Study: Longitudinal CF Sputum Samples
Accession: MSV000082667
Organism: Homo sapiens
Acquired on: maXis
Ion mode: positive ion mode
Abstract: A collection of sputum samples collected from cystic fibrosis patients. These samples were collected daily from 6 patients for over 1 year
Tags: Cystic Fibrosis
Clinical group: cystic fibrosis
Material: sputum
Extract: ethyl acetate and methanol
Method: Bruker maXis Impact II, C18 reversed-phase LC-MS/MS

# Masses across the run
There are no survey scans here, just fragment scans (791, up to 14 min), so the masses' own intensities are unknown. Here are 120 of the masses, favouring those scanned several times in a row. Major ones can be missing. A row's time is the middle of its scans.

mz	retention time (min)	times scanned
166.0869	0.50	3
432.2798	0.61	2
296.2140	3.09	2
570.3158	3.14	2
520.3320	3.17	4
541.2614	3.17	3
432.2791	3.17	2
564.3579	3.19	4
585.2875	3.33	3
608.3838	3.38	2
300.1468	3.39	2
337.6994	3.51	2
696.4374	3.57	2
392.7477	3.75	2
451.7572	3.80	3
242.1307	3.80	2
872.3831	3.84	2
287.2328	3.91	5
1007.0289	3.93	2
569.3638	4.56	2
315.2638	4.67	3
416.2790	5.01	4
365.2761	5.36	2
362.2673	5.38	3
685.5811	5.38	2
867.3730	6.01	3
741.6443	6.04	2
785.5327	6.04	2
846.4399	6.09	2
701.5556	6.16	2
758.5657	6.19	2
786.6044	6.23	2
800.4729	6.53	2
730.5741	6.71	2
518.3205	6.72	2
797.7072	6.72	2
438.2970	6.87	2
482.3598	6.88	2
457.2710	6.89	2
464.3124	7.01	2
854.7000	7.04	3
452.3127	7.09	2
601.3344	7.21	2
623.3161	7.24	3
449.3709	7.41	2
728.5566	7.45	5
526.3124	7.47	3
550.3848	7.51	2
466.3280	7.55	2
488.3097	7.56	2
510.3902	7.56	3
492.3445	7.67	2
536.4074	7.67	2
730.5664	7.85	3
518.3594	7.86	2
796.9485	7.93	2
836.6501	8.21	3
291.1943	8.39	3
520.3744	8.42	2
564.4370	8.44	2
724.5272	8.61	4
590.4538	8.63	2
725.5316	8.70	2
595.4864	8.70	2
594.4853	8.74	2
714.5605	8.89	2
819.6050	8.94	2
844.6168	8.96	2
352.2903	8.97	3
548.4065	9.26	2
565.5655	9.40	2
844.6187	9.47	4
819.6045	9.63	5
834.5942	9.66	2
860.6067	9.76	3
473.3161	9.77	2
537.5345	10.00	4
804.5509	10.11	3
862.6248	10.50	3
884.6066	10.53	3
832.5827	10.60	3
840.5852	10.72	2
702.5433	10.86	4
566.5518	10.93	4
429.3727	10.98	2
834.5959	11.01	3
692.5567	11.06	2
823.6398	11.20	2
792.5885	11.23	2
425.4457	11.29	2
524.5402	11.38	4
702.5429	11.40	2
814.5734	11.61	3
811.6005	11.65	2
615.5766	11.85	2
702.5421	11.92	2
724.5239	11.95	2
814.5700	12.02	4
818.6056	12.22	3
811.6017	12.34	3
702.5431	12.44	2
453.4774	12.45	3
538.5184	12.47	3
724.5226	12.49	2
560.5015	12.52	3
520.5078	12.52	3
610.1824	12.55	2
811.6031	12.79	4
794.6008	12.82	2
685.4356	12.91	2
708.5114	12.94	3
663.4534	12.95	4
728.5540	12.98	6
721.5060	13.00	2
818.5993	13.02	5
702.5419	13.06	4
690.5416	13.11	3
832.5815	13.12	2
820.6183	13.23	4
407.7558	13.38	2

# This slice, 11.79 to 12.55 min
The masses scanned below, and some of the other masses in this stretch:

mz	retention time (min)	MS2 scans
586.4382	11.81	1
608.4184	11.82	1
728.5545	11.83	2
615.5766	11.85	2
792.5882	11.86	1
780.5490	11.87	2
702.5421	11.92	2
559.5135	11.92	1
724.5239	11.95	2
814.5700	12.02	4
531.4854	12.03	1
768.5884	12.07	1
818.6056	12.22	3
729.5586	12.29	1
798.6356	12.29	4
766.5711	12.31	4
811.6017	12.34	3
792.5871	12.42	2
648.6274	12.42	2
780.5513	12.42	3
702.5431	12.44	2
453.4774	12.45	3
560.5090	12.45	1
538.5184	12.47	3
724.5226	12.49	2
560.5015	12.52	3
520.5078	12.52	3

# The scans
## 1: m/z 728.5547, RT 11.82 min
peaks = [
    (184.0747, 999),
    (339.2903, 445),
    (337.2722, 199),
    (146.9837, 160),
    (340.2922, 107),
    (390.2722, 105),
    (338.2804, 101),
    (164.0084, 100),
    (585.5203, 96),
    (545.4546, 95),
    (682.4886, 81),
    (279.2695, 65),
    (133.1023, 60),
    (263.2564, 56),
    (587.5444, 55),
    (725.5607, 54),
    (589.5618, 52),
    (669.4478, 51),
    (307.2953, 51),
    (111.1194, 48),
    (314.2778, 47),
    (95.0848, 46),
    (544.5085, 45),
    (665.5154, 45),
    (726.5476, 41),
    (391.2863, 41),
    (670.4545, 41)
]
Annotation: Likely the lipid PE O-36:3 (C41H78NO7P, [M+H]+). This scan alone may not settle the call. Estimated probability 0.88.
Peaks:
- m/z 587.5444 C39H71O3+ loss of C2H8NO4P
- m/z 391.2863 C24H39O4+
- m/z 339.2903 C21H39O3+
- m/z 279.2695 C19H35O+
- m/z 146.9837 C4H4O4P+
- m/z 133.1023 C10H13+

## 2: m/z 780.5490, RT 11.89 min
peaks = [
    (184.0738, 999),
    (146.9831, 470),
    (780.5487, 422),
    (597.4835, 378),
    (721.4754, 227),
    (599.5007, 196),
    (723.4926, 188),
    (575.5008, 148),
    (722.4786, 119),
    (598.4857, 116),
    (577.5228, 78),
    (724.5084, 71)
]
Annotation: Ion formula probably C42H80NNaO8P+. Estimated probability 0.62. Likely class: Glycerophospholipids.
Peaks:
- m/z 780.5487 C42H80NNaO8P+ precursor
- m/z 723.4926 C39H73NaO8P+ loss of C3H7N
- m/z 722.4786 C38H70NNaO8P+ loss of C4H10
- m/z 599.5007 C37H68NaO4+ loss of C5H12NO4P
- m/z 577.5228 C37H69O4+
- m/z 575.5008 C35H68NaO4+
- m/z 146.9831 C2H5NaO4P+

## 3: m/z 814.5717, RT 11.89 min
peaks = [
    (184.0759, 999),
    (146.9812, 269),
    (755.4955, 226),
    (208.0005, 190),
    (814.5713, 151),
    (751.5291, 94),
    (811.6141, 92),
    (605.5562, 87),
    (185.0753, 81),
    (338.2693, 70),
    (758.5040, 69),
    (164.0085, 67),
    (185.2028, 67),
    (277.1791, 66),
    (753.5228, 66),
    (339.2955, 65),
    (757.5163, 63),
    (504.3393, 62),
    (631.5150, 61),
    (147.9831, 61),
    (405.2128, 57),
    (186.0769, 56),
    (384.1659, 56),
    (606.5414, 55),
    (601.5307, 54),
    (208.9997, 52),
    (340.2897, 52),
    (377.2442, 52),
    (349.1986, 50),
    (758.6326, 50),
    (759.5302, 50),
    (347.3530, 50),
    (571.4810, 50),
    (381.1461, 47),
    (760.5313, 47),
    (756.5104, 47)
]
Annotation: Ion formula probably C46H82NNaO7P+. Estimated probability 0.79. Likely class: Glycerophospholipids. This ion alone may not settle the call.
Peaks:
- m/z 814.5713 C46H82NNaO7P+ precursor
- m/z 759.5302 C43H77NaO7P+ loss of C3H5N
- m/z 757.5163 C43H75NaO7P+ loss of C3H7N
- m/z 753.5228 C44H75NaO6P+ loss of C2H7NO
- m/z 377.2442 C17H39NaO5P+
- m/z 277.1791 C15H26NaO3+
- m/z 208.9997 C9H6O4P+
- m/z 186.0769 C8H12NO4+
- m/z 164.0085 C2H8NNaO4P+

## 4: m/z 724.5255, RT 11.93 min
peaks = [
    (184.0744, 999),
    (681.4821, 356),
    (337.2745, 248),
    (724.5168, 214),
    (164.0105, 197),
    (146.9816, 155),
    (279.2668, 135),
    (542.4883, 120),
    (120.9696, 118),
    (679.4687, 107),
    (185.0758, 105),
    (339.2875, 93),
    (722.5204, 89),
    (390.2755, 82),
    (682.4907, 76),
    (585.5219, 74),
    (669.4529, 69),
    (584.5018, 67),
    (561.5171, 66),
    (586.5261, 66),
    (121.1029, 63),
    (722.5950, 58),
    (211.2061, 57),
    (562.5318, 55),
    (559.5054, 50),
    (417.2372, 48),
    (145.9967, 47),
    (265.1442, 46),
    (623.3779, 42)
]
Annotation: Composition C41H75NO7P+; not identified further. Estimated probability 0.97. Likely class: Glycerophospholipids. This scan alone may not settle the call.
Peaks:
- m/z 679.4687 C39H68O7P+ loss of C2H7N
- m/z 337.2745 C21H37O3+
- m/z 265.1442 C15H21O4+
- m/z 211.2061 C14H27O+
- m/z 164.0105 C4H7NO4P+
- m/z 120.9696 C2H2O4P+

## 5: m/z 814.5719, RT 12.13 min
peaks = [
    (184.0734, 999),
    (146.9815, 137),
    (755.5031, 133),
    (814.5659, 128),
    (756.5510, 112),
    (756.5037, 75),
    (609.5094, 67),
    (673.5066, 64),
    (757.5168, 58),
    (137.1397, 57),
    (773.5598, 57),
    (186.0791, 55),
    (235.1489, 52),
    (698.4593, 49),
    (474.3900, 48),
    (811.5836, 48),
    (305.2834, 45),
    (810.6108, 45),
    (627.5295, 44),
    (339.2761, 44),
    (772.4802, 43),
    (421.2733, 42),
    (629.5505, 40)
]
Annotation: Ion formula probably C48H81NO7P+. This scan alone may not settle the call. Estimated probability 0.73.
Peaks:
- m/z 757.5168 C45H74O7P+ loss of C3H7N
- m/z 756.5510 C46H77O6P+•
- m/z 755.5031 C45H72O7P+ loss of C3H9N
- m/z 698.4593 C41H65NO6P+ loss of C7H16O
- m/z 629.5505 C41H73O4+ loss of C7H8NO3P
- m/z 305.2834 C21H37O+
- m/z 235.1489 C18H19+

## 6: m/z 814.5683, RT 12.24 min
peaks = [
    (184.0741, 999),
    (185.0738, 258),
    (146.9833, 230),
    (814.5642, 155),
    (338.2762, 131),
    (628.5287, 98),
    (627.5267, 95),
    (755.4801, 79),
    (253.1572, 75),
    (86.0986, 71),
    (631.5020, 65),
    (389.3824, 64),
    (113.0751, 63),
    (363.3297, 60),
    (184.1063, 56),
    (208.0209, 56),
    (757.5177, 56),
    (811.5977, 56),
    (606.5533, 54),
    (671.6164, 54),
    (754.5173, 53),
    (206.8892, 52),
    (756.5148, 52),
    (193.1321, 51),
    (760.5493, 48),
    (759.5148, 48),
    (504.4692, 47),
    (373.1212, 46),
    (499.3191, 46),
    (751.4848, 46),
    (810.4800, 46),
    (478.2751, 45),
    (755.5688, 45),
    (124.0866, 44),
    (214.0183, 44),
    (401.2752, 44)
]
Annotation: A weak lead: PC O-40:8;O, C48H82NO8P, [M+H-H2O]+. This scan alone may not settle the call. Estimated probability 0.64.
Peaks:
- m/z 760.5493 C48H75NO4P+ loss of 3 H2O
- m/z 757.5177 C45H74O7P+ loss of C3H7N
- m/z 754.5173 C45H73NO6P+ loss of C3H8O
- m/z 499.3191 C27H48O6P+
- m/z 478.2751 C26H41NO5P+
- m/z 373.1212 C20H22O5P+
- m/z 253.1572 C11H26O4P+

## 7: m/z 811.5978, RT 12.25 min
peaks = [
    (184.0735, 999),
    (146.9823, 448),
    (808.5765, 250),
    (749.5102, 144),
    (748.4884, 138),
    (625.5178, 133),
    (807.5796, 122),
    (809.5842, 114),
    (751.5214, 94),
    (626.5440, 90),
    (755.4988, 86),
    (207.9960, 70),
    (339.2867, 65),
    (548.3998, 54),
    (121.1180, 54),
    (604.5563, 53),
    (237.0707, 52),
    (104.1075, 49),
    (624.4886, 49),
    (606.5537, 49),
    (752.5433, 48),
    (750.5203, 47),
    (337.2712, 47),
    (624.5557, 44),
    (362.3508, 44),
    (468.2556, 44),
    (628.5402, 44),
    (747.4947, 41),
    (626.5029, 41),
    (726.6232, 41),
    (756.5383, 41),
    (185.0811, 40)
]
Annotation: Ion formula probably C46H85NO8P+. The selected precursor is its M+1 isotope peak.

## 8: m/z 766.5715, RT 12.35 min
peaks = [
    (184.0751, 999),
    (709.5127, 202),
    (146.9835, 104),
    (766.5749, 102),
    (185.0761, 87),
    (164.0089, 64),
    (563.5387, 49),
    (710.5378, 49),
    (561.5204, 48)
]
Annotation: Composition C44H81NO7P+; not identified further.

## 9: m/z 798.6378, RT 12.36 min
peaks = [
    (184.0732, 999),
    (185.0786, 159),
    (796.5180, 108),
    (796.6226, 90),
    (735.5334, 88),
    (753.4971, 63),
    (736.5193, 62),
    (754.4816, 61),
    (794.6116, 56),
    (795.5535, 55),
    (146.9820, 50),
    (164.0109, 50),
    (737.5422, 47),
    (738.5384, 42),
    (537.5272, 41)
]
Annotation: Likely the lipid PC O-38:3 (C46H88NO7P, [M+H]+). Estimated probability 0.74.
Peaks:
- m/z 537.5272 C35H69O3+
- m/z 164.0109 C4H7NO4P+

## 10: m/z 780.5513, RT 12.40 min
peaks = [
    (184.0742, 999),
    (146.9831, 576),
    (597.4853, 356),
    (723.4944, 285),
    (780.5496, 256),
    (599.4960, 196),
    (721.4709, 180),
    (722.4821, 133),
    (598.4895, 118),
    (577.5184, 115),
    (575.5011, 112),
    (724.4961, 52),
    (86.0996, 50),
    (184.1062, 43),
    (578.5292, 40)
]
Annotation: Ion formula probably C42H80NNaO8P+. Estimated probability 0.62. Likely class: Glycerophospholipids.
Peaks:
- m/z 723.4944 C39H73NaO8P+ loss of C3H7N
- m/z 575.5011 C35H68NaO4+
- m/z 146.9831 C2H5NaO4P+

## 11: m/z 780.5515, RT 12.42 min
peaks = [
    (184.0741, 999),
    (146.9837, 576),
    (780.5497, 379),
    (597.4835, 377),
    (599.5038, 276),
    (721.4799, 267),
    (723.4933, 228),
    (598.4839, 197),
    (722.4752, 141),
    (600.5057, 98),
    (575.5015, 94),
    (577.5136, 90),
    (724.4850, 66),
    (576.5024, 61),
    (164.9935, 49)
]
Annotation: Ion formula probably C42H80NNaO8P+. Estimated probability 0.62. Likely class: Glycerophospholipids.
Peaks:
- m/z 780.5497 C42H80NNaO8P+ precursor
- m/z 723.4933 C39H73NaO8P+ loss of C3H7N
- m/z 722.4752 C38H70NNaO8P+ loss of C4H10
- m/z 721.4799 C39H71NaO8P+ loss of C3H9N
- m/z 576.5024 C36H66NO4+
- m/z 575.5015 C35H68NaO4+
- m/z 164.9935 C2H7NaO5P+
- m/z 146.9837 C4H4O4P+

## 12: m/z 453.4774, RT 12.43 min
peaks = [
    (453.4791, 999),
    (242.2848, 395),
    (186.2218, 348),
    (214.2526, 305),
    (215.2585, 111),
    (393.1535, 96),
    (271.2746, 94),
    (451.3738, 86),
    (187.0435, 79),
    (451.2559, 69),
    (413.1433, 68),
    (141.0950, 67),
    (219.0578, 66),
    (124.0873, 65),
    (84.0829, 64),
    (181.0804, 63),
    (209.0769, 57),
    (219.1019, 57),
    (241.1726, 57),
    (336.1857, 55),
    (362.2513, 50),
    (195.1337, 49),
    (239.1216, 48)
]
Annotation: Ion formula probably C29H61N2O+.

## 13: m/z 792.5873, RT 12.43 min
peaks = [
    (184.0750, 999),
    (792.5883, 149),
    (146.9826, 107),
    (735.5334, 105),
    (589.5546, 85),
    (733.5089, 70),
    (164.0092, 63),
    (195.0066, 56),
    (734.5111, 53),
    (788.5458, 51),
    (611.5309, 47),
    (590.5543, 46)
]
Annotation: Likely formula C46H82NO7P ([M+H]+, ion C46H83NO7P+). Estimated probability 0.74. Likely class: Glycerophospholipids.
Peaks:
- m/z 792.5883 C46H83NO7P+ precursor
- m/z 735.5334 C43H76O7P+ loss of C3H7N
- m/z 734.5111 C42H73NO7P+ loss of C4H10
- m/z 590.5543 C38H72NO3+
- m/z 589.5546 C39H73O3+
- m/z 195.0066 C5H8O6P+

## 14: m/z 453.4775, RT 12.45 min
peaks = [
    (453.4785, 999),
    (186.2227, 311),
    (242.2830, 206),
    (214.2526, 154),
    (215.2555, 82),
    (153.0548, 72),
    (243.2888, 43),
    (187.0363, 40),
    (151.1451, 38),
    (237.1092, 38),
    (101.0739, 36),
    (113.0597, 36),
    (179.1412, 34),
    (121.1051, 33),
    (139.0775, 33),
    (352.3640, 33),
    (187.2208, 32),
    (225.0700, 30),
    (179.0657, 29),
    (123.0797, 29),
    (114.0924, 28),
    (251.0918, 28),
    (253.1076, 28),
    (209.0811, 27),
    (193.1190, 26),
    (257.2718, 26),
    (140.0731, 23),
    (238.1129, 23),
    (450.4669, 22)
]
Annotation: Ion formula probably C29H61N2O+.

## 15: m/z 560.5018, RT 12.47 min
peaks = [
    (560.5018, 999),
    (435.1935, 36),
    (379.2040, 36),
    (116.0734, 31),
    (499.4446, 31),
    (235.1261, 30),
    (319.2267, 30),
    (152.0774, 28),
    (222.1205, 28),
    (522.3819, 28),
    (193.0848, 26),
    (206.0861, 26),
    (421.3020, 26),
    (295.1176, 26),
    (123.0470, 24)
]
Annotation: Composition C34H67NNaO3+; not identified further. This ion alone may not settle the call.

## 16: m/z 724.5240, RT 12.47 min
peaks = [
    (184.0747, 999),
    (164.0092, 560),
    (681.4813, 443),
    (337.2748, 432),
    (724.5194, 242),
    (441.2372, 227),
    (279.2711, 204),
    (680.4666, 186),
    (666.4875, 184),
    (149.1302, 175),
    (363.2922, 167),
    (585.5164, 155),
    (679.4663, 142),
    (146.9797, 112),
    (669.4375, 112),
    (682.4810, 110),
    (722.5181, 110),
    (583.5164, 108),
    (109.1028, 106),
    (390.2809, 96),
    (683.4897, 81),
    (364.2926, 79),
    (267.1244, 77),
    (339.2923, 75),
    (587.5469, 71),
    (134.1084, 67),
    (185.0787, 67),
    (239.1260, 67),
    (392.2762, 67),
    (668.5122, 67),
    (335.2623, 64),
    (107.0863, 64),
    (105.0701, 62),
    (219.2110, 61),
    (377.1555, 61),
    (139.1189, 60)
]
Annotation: Composition C41H75NO7P+; not identified further. This scan alone may not settle the call.

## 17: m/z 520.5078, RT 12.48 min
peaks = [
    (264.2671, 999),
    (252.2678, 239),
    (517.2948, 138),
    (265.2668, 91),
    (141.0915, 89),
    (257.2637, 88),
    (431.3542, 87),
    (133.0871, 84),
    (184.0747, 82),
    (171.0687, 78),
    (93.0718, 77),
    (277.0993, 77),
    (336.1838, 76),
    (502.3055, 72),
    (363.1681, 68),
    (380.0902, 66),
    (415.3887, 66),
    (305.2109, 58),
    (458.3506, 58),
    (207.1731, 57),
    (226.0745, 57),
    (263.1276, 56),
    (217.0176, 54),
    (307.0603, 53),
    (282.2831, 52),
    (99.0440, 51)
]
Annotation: Composition C34H66NO2+; not identified further.

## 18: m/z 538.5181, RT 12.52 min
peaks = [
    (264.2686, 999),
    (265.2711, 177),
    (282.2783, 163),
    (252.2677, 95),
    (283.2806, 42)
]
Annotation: ceramide; Cer 18:1;O2/16:0; C34H67NO3; [M+H]+.
Peaks:
- m/z 264.2686 C18H34N+

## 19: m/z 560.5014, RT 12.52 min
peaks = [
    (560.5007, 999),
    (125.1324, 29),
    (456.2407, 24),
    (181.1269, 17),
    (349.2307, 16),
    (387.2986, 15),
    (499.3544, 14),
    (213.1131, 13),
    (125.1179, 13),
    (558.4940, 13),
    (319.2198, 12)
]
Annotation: Appears at about the same time as scan 18, and together they fit one molecule, C34H67NO3, as [M+H]+ there and [M+Na]+ here. The ion is then C34H67NNaO3+.

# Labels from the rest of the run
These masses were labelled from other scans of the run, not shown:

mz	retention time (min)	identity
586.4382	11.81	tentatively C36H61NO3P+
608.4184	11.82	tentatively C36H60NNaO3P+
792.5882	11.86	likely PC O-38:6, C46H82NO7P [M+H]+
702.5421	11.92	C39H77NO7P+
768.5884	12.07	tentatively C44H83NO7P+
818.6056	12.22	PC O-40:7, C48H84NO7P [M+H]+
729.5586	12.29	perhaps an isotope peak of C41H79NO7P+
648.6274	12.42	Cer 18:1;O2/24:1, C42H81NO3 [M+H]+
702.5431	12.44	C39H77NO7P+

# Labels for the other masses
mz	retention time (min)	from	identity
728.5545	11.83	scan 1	likely PE O-36:3, C41H78NO7P [M+H]+
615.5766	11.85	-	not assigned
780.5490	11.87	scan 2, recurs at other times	tentatively C42H80NNaO8P+ (perhaps background, or a peak's tail)
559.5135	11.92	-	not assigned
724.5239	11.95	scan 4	probably C41H75NO7P+
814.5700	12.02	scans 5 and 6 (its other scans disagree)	tentatively PC O-40:8;O, C48H82NO8P [M+H-H2O]+
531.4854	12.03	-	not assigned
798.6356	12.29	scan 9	likely PC O-38:3, C46H88NO7P [M+H]+
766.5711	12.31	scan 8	probably C44H81NO7P+
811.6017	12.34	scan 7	perhaps an isotope peak of C46H85NO8P+
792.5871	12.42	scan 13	probably C46H82NO7P [M+H]+
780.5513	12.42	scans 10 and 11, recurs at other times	tentatively C42H80NNaO8P+ (perhaps background, or a peak's tail)
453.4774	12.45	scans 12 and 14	tentatively C29H61N2O+
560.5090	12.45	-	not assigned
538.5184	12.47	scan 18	Cer 18:1;O2/16:0, C34H67NO3 [M+H]+
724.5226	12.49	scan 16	probably C41H75NO7P+
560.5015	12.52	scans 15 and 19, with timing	probably [M+Na]+ of the molecule that gives 538.5184 (Cer 18:1;O2/16:0)
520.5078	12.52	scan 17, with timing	probably [M+H-H2O]+ of the molecule that gives 538.5184 (Cer 18:1;O2/16:0)

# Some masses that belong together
- At 12.47 min, 3 masses probably come from one molecule, Cer 18:1;O2/16:0 (C34H67NO3): 538.5184 [M+H]+, 560.5015 [M+Na]+ and 520.5078 [M+H-H2O]+.